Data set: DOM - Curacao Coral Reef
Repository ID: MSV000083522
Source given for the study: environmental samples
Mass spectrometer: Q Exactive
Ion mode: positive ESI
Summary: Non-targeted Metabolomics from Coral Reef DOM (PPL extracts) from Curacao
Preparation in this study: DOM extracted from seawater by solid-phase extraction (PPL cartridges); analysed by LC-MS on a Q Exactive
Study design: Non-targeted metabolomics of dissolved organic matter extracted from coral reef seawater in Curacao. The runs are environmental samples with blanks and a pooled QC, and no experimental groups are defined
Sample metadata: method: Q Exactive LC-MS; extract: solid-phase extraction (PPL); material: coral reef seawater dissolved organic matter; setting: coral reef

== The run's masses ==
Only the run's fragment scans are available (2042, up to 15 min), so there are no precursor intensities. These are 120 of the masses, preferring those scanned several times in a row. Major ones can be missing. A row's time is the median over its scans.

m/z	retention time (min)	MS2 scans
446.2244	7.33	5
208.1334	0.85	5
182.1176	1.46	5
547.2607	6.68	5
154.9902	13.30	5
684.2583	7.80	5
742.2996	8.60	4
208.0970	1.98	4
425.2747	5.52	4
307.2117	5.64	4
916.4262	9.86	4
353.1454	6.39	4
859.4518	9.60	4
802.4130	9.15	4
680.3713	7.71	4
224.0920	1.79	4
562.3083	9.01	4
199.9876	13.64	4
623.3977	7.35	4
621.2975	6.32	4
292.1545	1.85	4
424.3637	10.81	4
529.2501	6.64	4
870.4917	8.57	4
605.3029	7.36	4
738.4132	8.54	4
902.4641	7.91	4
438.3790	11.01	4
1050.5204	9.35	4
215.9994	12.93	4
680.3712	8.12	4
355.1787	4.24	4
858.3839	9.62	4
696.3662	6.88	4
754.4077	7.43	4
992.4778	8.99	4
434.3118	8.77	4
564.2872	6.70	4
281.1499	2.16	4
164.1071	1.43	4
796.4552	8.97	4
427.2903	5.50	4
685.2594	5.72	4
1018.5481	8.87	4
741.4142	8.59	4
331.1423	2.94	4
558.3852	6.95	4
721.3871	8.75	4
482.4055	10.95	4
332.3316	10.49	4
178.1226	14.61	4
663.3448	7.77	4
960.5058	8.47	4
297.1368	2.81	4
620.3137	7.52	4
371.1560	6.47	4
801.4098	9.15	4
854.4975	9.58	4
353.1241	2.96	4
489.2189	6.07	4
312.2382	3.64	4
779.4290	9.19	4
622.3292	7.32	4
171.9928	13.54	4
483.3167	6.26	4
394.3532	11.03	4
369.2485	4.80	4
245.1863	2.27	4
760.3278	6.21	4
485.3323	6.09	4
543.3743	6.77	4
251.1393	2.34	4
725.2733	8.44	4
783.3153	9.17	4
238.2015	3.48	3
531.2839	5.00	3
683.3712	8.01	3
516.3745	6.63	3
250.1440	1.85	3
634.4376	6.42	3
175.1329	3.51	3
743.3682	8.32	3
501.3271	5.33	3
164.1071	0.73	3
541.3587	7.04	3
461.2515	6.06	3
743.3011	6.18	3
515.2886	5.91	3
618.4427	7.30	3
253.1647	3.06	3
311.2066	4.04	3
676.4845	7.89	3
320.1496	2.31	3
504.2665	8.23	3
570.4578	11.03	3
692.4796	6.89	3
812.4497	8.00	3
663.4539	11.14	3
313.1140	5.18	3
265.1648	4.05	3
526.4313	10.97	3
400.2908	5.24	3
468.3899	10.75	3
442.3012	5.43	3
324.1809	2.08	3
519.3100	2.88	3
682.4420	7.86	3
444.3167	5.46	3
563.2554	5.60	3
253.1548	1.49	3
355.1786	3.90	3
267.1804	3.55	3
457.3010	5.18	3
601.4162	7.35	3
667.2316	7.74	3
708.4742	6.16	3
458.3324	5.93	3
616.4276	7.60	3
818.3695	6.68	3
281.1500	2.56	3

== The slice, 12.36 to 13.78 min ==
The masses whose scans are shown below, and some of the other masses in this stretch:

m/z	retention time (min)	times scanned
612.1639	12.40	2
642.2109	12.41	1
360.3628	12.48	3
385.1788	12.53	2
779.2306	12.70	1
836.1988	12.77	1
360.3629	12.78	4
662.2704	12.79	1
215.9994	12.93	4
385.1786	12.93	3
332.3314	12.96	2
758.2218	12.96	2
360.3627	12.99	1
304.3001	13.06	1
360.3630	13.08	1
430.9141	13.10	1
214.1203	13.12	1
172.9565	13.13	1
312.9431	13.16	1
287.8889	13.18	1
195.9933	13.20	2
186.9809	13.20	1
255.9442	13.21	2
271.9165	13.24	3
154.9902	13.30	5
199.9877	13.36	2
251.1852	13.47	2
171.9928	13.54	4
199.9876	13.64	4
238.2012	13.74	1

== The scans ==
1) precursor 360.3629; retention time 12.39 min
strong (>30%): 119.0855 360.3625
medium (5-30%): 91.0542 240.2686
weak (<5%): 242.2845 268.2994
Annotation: Ion formula C25H46N+; adduct and structure open.
Assigned peaks: 91.0542 = C7H7+; 119.0855 = C9H11+; 240.2686 = C16H34N+; 268.2994 = C18H38N+ loss of C7H8; 360.3625 = C25H46N+ (precursor)

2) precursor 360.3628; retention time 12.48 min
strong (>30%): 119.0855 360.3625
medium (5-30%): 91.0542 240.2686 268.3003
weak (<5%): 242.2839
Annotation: Ion formula C25H46N+; adduct and structure open.
Assigned peaks: 91.0542 = C7H7+; 119.0855 = C9H11+; 240.2686 = C16H34N+; 268.3003 = C18H38N+ loss of C7H8; 360.3625 = C25H46N+ (precursor)

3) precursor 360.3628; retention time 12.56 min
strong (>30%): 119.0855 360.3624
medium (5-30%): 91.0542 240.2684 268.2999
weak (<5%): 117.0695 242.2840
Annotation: Ion formula C25H46N+; adduct and structure open.
Assigned peaks: 91.0542 = C7H7+; 119.0855 = C9H11+; 240.2684 = C16H34N+; 268.2999 = C18H38N+ loss of C7H8; 360.3624 = C25H46N+ (precursor)

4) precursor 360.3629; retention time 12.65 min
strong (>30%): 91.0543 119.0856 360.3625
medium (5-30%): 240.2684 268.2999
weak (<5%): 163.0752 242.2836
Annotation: Ion formula C25H46N+; adduct and structure open.
Assigned peaks: 91.0543 = C7H7+; 119.0856 = C9H11+; 240.2684 = C16H34N+; 268.2999 = C18H38N+ loss of C7H8; 360.3625 = C25H46N+ (precursor)

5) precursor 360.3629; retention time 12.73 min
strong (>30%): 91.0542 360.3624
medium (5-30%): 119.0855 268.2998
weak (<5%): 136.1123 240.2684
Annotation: Ion formula C25H46N+; adduct and structure open.
Assigned peaks: 91.0542 = C7H7+; 119.0855 = C9H11+; 240.2684 = C16H34N+; 268.2998 = C18H38N+ loss of C7H8; 360.3624 = C25H46N+ (precursor)

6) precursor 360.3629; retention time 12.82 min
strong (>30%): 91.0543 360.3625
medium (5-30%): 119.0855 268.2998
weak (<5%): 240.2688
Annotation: Cetalkonium, CCCCCCCCCCCCCCCC[N+](C)(C)Cc1ccccc1 or a close isomer (C25H46N, [M]+). Likely class: Benzene and substituted derivatives.
Assigned peaks: 91.0543 = C7H7+; 119.0855 = C9H11+; 240.2688 = C16H34N+; 268.2998 = C18H38N+ loss of C7H8; 360.3625 = C25H46N+ (precursor)

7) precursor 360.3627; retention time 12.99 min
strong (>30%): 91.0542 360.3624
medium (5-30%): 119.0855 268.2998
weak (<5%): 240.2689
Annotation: Cetalkonium, CCCCCCCCCCCCCCCC[N+](C)(C)Cc1ccccc1 or a close isomer (C25H46N, [M]+). Likely class: Benzene and substituted derivatives.
Assigned peaks: 91.0542 = C7H7+; 119.0855 = C9H11+; 240.2689 = C16H34N+; 268.2998 = C18H38N+ loss of C7H8; 360.3624 = C25H46N+ (precursor)

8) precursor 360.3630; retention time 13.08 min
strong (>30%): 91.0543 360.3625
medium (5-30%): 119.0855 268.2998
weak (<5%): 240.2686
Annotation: Cetalkonium, CCCCCCCCCCCCCCCC[N+](C)(C)Cc1ccccc1 or a close isomer (C25H46N, [M]+). Likely class: Benzene and substituted derivatives.
Assigned peaks: 91.0543 = C7H7+; 119.0855 = C9H11+; 240.2686 = C16H34N+; 268.2998 = C18H38N+ loss of C7H8; 360.3625 = C25H46N+ (precursor)

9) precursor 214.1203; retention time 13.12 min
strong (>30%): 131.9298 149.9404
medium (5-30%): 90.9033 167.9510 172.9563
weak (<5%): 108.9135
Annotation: Ion formula C12H17NNaO+; adduct and structure open. Another ion of the same compound would help confirm this. Much of the strong signal is not assigned to this ion.

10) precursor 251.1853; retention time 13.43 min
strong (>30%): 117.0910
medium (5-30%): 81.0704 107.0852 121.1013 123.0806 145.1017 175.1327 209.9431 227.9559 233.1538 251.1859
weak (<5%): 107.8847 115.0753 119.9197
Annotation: Ion C12H27O5+, likely [M+H]+ of C12H26O5; structure open. Likely class: Organooxygen compounds.
Assigned peaks: 81.0704 = C6H9+; 107.0852 = C8H11+; 115.0753 = C6H11O2+; 117.0910 = C6H13O2+; 121.1013 = C9H13+; 123.0806 = C8H11O+; 175.1327 = C9H19O3+ loss of C3H8O2; 251.1859 = C12H27O5+ (precursor)
Possible structures for C12H26O5 [M+H]+ (probability): CC(O)COCC(C)OC(C)COCC(C)O: 0.29; Tetrapropylene glycol, CC(O)COC(C)COC(C)COC(C)CO: 0.18; CC(O)COC(C)COCC(C)OCC(C)O: 0.17; 1-[2-[2-(2-hydroxypropoxy)propoxy]propoxy]propan-2-ol, CC(O)COCC(C)OCC(C)OCC(C)O: 0.09; 3-[3-[3-(3-hydroxypropoxy)propoxy]propoxy]propan-1-ol, OCCCOCCCOCCCOCCCO: 0.09; something else: 0.18

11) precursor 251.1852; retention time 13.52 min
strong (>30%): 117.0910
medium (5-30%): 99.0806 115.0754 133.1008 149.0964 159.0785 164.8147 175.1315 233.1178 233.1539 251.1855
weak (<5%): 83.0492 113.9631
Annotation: Ion C12H27O5+, likely [M+H]+ of C12H26O5; structure open. Likely class: Organooxygen compounds.
Assigned peaks: 83.0492 = C5H7O+; 99.0806 = C6H11O+; 115.0754 = C6H11O2+; 117.0910 = C6H13O2+; 133.1008 = C10H13+; 149.0964 = C10H13O+; 251.1855 = C12H27O5+ (precursor)
Possible structures for C12H26O5 [M+H]+ (probability): CC(O)COCC(C)OC(C)COCC(C)O: 0.29; Tetrapropylene glycol, CC(O)COC(C)COC(C)COC(C)CO: 0.18; CC(O)COC(C)COCC(C)OCC(C)O: 0.17; 1-[2-[2-(2-hydroxypropoxy)propoxy]propoxy]propan-2-ol, CC(O)COCC(C)OCC(C)OCC(C)O: 0.09; 3-[3-[3-(3-hydroxypropoxy)propoxy]propoxy]propan-1-ol, OCCCOCCCOCCCOCCCO: 0.09; something else: 0.18

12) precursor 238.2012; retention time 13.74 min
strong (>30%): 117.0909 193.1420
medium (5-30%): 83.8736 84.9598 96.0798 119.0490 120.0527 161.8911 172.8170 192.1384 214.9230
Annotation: Precursor loses C2H7N to 193.1420.

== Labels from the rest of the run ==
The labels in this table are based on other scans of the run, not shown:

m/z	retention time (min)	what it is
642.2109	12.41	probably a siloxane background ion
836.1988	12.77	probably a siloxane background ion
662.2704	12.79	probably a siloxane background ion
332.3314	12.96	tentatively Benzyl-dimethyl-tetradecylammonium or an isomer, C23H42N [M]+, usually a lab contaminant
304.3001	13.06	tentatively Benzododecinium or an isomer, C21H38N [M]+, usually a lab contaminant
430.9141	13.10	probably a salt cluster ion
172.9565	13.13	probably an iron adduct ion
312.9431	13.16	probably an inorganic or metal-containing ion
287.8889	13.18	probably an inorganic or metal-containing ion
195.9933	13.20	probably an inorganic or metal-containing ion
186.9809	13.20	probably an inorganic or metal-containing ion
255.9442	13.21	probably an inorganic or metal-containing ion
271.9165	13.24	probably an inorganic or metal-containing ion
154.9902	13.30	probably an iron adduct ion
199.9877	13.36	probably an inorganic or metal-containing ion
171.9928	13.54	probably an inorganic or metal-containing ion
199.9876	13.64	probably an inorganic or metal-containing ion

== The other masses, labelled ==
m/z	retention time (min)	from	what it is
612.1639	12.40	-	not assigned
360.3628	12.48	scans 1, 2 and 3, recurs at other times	C25H46N+ (perhaps background, or a peak's tail)
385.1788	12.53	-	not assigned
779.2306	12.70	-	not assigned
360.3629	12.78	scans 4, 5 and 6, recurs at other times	Cetalkonium or an isomer, C25H46N [M]+, usually a lab contaminant (perhaps background, or a peak's tail)
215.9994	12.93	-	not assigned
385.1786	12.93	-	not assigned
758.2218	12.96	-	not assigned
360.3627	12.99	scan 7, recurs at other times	Cetalkonium or an isomer, C25H46N [M]+, usually a lab contaminant (perhaps background, or a peak's tail)
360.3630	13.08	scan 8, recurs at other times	Cetalkonium or an isomer, C25H46N [M]+, usually a lab contaminant (perhaps background, or a peak's tail)
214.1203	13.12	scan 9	probably C12H17NNaO+ (the spectrum may be mixed)
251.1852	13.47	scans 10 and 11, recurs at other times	probably C12H26O5 [M+H]+ (perhaps background, or a peak's tail)
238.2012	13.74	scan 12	not assigned